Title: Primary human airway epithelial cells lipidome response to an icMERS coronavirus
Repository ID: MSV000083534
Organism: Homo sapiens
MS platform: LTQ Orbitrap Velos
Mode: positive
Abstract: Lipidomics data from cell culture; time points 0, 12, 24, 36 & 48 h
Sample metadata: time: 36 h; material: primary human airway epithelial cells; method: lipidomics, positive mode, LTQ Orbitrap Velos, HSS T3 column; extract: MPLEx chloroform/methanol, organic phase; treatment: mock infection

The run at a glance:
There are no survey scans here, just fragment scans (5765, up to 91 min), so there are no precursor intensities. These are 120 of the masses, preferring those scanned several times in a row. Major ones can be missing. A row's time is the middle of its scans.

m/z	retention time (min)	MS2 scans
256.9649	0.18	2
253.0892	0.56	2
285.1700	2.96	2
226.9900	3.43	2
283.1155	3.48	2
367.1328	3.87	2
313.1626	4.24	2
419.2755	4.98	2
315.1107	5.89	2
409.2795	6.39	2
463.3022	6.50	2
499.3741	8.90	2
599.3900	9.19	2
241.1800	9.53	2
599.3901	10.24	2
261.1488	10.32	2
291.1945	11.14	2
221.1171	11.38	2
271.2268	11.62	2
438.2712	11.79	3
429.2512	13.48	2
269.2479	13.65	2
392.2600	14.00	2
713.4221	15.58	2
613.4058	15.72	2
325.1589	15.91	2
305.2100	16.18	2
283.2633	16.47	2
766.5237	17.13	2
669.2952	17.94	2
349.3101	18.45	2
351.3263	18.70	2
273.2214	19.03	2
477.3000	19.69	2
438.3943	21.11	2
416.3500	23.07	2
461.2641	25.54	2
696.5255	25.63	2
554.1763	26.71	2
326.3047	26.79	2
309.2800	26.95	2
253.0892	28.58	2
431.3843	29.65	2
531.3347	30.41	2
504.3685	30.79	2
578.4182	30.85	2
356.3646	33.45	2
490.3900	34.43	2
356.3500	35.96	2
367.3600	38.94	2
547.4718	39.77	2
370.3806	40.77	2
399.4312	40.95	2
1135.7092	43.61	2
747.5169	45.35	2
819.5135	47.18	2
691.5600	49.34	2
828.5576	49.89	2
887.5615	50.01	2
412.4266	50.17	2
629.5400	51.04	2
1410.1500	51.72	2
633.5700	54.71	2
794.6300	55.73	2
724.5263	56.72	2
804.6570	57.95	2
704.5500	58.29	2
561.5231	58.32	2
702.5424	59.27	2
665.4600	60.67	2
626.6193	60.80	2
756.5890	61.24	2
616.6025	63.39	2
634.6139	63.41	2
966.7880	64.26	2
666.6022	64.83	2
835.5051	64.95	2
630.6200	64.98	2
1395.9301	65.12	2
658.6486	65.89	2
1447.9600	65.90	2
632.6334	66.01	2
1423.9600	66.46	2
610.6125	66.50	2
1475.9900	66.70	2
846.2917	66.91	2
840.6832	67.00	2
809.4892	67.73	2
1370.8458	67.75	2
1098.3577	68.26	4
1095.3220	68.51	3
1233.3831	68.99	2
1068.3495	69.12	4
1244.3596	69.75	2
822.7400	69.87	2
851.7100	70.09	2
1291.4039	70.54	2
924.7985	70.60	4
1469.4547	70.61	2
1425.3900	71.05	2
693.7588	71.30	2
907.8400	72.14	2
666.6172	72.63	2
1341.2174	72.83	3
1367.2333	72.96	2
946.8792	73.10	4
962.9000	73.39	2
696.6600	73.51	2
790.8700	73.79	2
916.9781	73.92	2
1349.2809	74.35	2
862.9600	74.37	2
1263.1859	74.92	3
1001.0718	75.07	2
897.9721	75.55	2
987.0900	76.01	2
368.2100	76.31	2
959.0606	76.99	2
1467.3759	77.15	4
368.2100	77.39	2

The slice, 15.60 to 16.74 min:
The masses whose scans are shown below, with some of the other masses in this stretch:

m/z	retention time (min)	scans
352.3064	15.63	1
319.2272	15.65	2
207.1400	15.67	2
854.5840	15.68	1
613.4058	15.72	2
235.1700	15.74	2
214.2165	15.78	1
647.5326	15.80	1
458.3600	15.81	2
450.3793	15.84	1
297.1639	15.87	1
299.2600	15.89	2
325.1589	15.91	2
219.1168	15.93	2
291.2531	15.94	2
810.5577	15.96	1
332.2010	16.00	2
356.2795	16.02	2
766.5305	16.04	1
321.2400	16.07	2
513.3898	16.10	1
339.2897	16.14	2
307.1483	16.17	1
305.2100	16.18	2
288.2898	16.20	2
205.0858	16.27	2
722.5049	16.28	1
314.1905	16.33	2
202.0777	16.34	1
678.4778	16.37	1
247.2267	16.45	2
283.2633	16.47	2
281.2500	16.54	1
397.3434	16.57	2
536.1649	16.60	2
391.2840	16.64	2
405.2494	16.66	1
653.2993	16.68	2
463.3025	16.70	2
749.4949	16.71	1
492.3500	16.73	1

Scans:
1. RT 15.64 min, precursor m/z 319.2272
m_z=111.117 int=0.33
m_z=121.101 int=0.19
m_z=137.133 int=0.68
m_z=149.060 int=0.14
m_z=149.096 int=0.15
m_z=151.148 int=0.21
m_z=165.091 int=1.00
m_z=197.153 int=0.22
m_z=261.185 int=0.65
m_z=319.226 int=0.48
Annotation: Composition C20H31O3+; not identified further.
Assigned peaks: 111.117 C8H15+ | 121.101 C9H13+ | 137.133 C10H17+ | 149.060 C9H9O2+ | 149.096 C10H13O+ | 151.148 C11H19+ | 165.091 C10H13O2+ | 197.153 C12H21O2+ | 261.185 C17H25O2+ | 319.226 C20H31O3+ (precursor)

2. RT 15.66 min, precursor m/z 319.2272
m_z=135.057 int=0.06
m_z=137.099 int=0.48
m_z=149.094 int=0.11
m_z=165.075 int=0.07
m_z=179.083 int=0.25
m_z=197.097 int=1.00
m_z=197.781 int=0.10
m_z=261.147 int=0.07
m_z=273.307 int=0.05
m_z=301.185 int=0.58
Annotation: Composition C20H31O3+; not identified further. This scan alone may not settle the call. Much of the strong signal is not assigned to this ion.

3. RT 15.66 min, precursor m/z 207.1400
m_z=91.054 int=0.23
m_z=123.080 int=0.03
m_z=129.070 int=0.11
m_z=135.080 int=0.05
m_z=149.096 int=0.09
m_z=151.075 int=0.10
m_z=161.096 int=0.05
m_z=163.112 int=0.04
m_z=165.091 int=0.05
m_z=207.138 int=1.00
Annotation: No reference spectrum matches. Formula: undetermined. Small ions: 91.054 C7H7+. Possible markers: 91.054 (benzyl or tropylium).

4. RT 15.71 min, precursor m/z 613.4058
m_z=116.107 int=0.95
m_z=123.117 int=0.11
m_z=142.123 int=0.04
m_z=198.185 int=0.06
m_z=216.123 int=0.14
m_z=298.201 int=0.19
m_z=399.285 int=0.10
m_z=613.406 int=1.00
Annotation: C32H57N2O9+; most likely C32H56N2O9 as [M+H]+. No structure assigned.
Assigned peaks: 116.107 C6H14NO+ | 123.117 C9H15+ | 142.123 C8H16NO+ | 198.185 C12H24NO+ | 216.123 C10H18NO4+ | 298.201 C16H28NO4+ | 399.285 C21H39N2O5+ | 613.406 C32H57N2O9+ (precursor)

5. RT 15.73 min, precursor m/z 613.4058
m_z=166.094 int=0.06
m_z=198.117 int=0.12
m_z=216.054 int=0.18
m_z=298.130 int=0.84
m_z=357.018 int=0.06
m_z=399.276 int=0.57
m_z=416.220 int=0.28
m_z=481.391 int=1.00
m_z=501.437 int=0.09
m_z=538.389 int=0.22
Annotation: C32H57N2O9+; most likely C32H56N2O9 as [M+H]+. No structure assigned. This scan alone may not settle the call.
Assigned peaks: 198.117 C13H14N2+• | 216.054 C11H8N2O3+• | 399.276 C22H39O6+ | 481.391 C29H53O5+ | 538.389 C31H54O7+•

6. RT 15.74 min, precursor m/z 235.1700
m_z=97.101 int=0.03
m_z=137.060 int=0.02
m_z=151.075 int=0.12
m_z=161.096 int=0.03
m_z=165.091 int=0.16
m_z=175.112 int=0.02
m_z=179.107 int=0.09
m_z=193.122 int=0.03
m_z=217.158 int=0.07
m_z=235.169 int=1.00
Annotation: C15H23O2+; most likely C15H22O2 as [M+H]+. No structure assigned.
Assigned peaks: 97.101 C7H13+ | 137.060 C8H9O2+ | 151.075 C9H11O2+ | 161.096 C11H13O+ | 165.091 C10H13O2+ | 175.112 C12H15O+ | 179.107 C11H15O2+ | 193.122 C12H17O2+ | 217.158 C15H21O+ | 235.169 C15H23O2+ (precursor)

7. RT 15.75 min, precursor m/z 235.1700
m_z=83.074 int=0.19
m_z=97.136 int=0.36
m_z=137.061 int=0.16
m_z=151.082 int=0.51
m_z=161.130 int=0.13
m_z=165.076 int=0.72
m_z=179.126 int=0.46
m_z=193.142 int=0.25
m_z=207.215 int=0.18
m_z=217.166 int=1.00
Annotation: Composition C15H23O2+; not identified further. This scan alone may not settle the call. Much of the strong signal is not assigned to this ion.

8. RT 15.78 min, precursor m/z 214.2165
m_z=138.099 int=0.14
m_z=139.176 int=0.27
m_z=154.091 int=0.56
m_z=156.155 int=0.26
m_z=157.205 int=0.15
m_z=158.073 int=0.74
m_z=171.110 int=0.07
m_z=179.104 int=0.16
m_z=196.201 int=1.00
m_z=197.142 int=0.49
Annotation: Ion formula probably C13H28NO+. Much of the strong signal is not assigned to this ion.

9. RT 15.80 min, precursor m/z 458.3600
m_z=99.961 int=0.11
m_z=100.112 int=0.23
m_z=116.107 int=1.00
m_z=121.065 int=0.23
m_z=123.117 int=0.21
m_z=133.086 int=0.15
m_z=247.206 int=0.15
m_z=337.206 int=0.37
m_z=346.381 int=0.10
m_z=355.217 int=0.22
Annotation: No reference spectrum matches. Formula: undetermined. Small ions: 123.117 C9H15+, 100.112 C6H14N+.

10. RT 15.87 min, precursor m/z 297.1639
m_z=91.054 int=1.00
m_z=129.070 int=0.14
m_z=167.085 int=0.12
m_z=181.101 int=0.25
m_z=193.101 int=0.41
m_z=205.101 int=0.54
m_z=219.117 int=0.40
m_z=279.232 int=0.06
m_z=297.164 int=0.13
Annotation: Composition C23H21+; not identified further.
Assigned peaks: 91.054 C7H7+ | 129.070 C10H9+ | 167.085 C13H11+ | 181.101 C14H13+ | 193.101 C15H13+ | 205.101 C16H13+ | 219.117 C17H15+ | 297.164 C23H21+ (precursor)

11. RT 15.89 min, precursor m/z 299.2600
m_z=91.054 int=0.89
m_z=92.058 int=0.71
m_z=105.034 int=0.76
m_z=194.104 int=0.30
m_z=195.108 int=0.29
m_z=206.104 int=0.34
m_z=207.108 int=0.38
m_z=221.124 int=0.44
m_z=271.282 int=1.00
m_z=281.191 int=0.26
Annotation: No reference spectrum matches. Formula: undetermined. Small ions: 91.054 C7H7+. Possible markers: 91.054 (benzyl or tropylium).

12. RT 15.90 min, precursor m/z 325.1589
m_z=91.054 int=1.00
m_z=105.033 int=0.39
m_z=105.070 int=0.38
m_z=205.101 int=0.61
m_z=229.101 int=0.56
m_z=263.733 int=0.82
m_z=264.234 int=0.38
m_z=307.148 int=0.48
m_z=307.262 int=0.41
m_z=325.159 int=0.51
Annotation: Ion formula probably C24H21O+.
Assigned peaks: 91.054 C7H7+ | 105.033 C7H5O+ | 105.070 C8H9+ | 205.101 C16H13+ | 229.101 C18H13+ | 307.148 C24H19+ | 325.159 C24H21O+ (precursor)

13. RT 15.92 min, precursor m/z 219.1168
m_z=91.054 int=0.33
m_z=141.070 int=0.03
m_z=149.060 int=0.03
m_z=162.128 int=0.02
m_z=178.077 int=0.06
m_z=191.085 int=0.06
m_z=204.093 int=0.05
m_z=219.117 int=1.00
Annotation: Ion formula probably C17H15+.
Assigned peaks: 91.054 C7H7+ | 141.070 C11H9+ | 178.077 C14H10+• | 191.085 C15H11+ | 204.093 C16H12+• | 219.117 C17H15+ (precursor)

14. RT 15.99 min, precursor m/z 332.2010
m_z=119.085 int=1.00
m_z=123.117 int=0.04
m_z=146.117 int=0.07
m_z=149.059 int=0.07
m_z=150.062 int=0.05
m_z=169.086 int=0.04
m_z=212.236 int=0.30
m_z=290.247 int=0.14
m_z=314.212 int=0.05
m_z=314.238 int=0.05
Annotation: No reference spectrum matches. Tentative formulas, best first: C15H30N3O3S+ 0.10. Small ions: 119.085 C9H11+.

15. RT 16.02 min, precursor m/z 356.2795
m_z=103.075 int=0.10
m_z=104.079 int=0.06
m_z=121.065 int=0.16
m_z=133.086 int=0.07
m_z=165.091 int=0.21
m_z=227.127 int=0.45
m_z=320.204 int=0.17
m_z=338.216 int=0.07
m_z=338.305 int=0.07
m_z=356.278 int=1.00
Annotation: Ion formula probably C20H38NO4+.
Assigned peaks: 103.075 C5H11O2+ | 121.065 C8H9O+ | 165.091 C10H13O2+ | 227.127 C12H19O4+ | 356.278 C20H38NO4+ (precursor)

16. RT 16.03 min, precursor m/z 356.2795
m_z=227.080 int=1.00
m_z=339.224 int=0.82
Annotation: Ion formula probably C20H38NO4+. This scan alone may not settle the call. Much of the strong signal is not assigned to this ion.

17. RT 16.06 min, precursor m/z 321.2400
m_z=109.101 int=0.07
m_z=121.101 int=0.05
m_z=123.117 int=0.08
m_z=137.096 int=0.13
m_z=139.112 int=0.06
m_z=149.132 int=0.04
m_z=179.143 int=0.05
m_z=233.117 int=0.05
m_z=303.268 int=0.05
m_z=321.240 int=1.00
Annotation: Ion formula probably C18H34NaO3+. This spectrum alone may not be enough to confirm it.
Assigned peaks: 109.101 C8H13+ | 121.101 C9H13+ | 123.117 C9H15+ | 137.096 C9H13O+ | 139.112 C9H15O+ | 149.132 C11H17+ | 179.143 C12H19O+ | 321.240 C18H34NaO3+ (precursor)

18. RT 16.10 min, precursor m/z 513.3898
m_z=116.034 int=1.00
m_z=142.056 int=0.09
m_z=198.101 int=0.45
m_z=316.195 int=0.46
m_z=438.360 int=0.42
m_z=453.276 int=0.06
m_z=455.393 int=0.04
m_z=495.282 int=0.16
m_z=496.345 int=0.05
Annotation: Ion formula probably C28H53N2O6+.
Assigned peaks: 116.034 C4H6NO3+ | 198.101 C9H14N2O3+• | 438.360 C26H48NO4+

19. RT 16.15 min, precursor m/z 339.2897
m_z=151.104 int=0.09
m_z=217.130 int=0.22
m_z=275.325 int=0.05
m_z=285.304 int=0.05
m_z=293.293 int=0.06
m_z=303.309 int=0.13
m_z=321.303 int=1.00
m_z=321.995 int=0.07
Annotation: Composition C21H39O3+; not identified further. This scan alone may not settle the call. Much of the strong signal is not assigned to this ion.

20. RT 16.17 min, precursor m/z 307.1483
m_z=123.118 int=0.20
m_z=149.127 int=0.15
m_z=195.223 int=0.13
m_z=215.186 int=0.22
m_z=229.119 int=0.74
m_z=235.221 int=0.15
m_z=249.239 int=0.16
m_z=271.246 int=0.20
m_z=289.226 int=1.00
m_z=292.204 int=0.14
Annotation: Ion formula probably C24H19+. This scan alone may not settle the call.

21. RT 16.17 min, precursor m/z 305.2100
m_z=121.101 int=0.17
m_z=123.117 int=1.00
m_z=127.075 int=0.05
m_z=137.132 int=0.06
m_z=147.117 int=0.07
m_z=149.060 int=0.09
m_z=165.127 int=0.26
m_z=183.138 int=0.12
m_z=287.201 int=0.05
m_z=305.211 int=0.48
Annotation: Composition C19H29O3+; not identified further.
Assigned peaks: 121.101 C9H13+ | 123.117 C9H15+ | 127.075 C7H11O2+ | 137.132 C10H17+ | 147.117 C11H15+ | 149.060 C9H9O2+ | 165.127 C11H17O+ | 183.138 C11H19O2+ | 287.201 C19H27O2+ | 305.211 C19H29O3+ (precursor)

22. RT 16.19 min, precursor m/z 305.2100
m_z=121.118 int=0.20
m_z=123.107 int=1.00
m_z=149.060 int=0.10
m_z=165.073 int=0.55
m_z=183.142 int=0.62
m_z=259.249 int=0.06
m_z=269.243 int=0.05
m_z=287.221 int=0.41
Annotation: Composition C19H29O3+; not identified further. This scan alone may not settle the call. Much of the strong signal is not assigned to this ion.

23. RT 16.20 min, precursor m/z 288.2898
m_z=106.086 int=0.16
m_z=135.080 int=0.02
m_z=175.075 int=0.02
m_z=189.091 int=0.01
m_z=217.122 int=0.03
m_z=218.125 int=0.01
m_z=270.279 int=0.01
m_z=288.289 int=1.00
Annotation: Composition C17H38NO2+; not identified further.
Assigned peaks: 106.086 C4H12NO2+ | 270.279 C17H36NO+ | 288.289 C17H38NO2+ (precursor)

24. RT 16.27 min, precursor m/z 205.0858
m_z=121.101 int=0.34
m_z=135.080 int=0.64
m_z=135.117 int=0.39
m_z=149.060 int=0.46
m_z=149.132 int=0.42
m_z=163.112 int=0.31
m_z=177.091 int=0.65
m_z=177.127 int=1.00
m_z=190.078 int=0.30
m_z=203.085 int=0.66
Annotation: Ion formula probably C12H13O3+.

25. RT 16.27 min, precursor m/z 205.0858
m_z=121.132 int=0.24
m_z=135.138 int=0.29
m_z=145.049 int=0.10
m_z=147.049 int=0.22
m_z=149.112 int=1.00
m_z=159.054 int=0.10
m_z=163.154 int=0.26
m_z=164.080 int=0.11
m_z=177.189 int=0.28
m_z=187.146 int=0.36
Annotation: Ion formula probably C12H13O3+. This scan alone may not settle the call. Much of the strong signal is not assigned to this ion.

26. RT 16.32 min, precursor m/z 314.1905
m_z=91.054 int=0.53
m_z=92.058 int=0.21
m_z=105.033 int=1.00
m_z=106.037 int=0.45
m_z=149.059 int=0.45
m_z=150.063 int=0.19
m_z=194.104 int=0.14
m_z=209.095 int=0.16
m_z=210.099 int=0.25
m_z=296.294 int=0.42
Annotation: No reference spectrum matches. Formula: undetermined. Small ions: 91.054 C7H7+. Possible markers: 91.054 (benzyl or tropylium).

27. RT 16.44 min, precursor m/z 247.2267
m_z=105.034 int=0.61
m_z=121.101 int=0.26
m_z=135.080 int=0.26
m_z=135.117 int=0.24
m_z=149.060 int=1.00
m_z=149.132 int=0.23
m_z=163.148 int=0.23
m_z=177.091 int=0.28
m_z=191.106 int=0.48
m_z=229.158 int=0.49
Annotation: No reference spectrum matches. Formula: undetermined.

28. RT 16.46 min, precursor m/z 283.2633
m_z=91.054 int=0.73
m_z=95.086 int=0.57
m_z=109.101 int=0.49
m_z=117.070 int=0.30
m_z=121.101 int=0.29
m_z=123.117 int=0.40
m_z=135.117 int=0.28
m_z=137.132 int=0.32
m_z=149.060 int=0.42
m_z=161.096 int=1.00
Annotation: Composition C18H35O2+; not identified further.
Assigned peaks: 91.054 C7H7+ | 95.086 C7H11+ | 109.101 C8H13+ | 121.101 C9H13+ | 123.117 C9H15+ | 135.117 C10H15+ | 137.132 C10H17+

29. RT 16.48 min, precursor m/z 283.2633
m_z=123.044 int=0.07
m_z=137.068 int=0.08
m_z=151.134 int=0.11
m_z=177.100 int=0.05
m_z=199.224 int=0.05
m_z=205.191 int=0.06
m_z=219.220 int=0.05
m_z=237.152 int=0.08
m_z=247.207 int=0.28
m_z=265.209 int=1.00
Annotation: Composition C18H35O2+; not identified further. This scan alone may not settle the call. Much of the strong signal is not assigned to this ion.

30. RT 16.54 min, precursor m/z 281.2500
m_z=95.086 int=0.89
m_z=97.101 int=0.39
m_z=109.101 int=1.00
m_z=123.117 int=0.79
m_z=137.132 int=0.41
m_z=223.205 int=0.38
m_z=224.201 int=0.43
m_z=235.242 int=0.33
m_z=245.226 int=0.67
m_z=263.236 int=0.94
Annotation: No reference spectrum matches. Formula: undetermined.

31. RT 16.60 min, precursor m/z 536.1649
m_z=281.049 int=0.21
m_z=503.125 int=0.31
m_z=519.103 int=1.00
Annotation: Likely siloxane background ion. This scan alone may not settle the call.

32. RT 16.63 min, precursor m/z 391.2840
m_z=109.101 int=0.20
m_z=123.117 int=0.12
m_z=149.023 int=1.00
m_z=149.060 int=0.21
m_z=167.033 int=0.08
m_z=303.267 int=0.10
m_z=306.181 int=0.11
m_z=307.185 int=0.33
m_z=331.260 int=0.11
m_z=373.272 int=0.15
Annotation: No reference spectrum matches. Formula: undetermined. Losses from the precursor: H2O to 373.272. Small ions: 123.117 C9H15+, 109.101 C8H13+.

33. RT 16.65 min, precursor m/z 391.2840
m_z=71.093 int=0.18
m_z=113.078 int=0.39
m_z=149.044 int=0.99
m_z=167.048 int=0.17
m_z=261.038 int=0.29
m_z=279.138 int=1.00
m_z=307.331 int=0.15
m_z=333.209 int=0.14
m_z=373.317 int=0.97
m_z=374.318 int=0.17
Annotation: Composition C24H39O4+; not identified further. This scan alone may not settle the call. Much of the strong signal is not assigned to this ion.

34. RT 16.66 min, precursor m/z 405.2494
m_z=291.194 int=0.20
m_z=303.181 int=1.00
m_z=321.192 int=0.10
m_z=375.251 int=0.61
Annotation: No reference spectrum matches. Tentative formulas, best first: C21H33N4O4+ 0.08.

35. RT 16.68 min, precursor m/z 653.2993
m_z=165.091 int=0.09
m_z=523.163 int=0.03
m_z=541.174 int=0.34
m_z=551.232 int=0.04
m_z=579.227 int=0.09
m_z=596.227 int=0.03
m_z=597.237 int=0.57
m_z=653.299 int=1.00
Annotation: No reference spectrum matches. Tentative formulas, best first: C29H49O16+ 0.77. If right, neutral C29H48O16, [M+H]+. Assuming C29H49O16+: fragment formulas: 597.237 C25H41O16+, 579.227 C25H39O15+, 551.232 C24H39O14+, 541.174 C21H33O16+, 523.163 C21H31O15+, 165.091 C10H13O2+. Losses from the precursor: C4H8 to 597.237.

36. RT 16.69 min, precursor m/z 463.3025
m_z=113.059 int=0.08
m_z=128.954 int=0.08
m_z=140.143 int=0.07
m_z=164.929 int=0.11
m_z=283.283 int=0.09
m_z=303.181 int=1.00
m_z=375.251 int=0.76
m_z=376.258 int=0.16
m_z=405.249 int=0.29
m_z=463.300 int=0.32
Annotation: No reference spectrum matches. Tentative formulas, best first: C22H43N2O8+ 0.09. Small ions: 140.143 C9H18N+.

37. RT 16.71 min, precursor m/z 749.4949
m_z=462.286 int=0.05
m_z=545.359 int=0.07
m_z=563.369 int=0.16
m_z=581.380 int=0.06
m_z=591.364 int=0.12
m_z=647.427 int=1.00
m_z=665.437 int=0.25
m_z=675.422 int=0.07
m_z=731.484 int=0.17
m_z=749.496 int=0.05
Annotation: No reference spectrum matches. Tentative formulas, best first: C39H74O11P+ 0.62; C41H69N2O10+ 0.26. If right, neutral C39H73O11P, [M+H]+. Assuming C39H74O11P+: fragments: 731.484 C39H72O10P+, 675.422 C35H64O10P+, 665.437 C34H66O10P+, 647.427 C34H64O9P+, 591.364 C30H56O9P+, 581.380 C29H58O9P+, 563.369 C29H56O8P+, 545.359 C29H54O7P+. Losses from the precursor: H2O to 731.484.

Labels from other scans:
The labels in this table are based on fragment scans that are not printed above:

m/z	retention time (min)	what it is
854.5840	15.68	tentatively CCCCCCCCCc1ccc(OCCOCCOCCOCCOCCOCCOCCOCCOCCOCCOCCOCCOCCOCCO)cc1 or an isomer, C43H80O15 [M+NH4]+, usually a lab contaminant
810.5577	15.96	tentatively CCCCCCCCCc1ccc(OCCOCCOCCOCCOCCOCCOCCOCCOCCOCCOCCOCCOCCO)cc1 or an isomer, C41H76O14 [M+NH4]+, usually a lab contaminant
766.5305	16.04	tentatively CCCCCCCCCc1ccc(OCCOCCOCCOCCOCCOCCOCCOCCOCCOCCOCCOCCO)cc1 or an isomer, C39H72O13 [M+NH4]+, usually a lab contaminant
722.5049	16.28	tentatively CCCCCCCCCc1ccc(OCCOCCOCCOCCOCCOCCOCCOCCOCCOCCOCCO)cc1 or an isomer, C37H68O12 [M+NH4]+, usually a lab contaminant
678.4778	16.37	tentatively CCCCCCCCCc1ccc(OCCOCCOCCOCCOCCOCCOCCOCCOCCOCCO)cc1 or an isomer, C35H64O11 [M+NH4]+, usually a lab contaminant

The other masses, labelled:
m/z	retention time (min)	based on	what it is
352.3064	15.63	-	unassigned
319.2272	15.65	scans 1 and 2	C20H31O3+
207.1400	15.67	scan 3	unassigned
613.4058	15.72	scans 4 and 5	probably C32H56N2O9 [M+H]+
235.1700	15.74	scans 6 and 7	probably C15H22O2 [M+H]+
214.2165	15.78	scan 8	tentatively C13H28NO+ (the spectrum may be mixed)
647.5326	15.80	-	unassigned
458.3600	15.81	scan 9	unassigned
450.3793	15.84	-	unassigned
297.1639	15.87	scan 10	C23H21+
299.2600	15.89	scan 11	unassigned
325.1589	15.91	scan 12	tentatively C24H21O+
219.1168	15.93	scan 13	tentatively C17H15+
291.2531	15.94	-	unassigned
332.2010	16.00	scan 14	unassigned
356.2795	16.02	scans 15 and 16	tentatively C20H38NO4+
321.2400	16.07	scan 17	tentatively C18H34NaO3+
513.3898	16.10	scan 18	tentatively C28H53N2O6+
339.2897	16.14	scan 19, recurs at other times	probably C21H39O3+ (the spectrum may be mixed) (perhaps background, or a peak's tail)
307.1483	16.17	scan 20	tentatively C24H19+
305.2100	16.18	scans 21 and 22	C19H29O3+
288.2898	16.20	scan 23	C17H38NO2+
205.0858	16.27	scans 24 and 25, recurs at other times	tentatively C12H13O3+ (perhaps background, or a peak's tail)
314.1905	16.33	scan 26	unassigned
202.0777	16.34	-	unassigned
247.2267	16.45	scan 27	unassigned
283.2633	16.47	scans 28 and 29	C18H35O2+
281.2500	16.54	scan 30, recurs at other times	unassigned (perhaps background, or a peak's tail)
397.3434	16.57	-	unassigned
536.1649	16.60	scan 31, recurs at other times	probably a siloxane background ion (perhaps background, or a peak's tail)
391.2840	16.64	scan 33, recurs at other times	probably C24H39O4+ (the spectrum may be mixed) (perhaps background, or a peak's tail)
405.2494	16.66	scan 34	unassigned
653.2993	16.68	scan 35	unassigned
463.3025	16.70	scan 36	unassigned
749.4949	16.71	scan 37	unassigned
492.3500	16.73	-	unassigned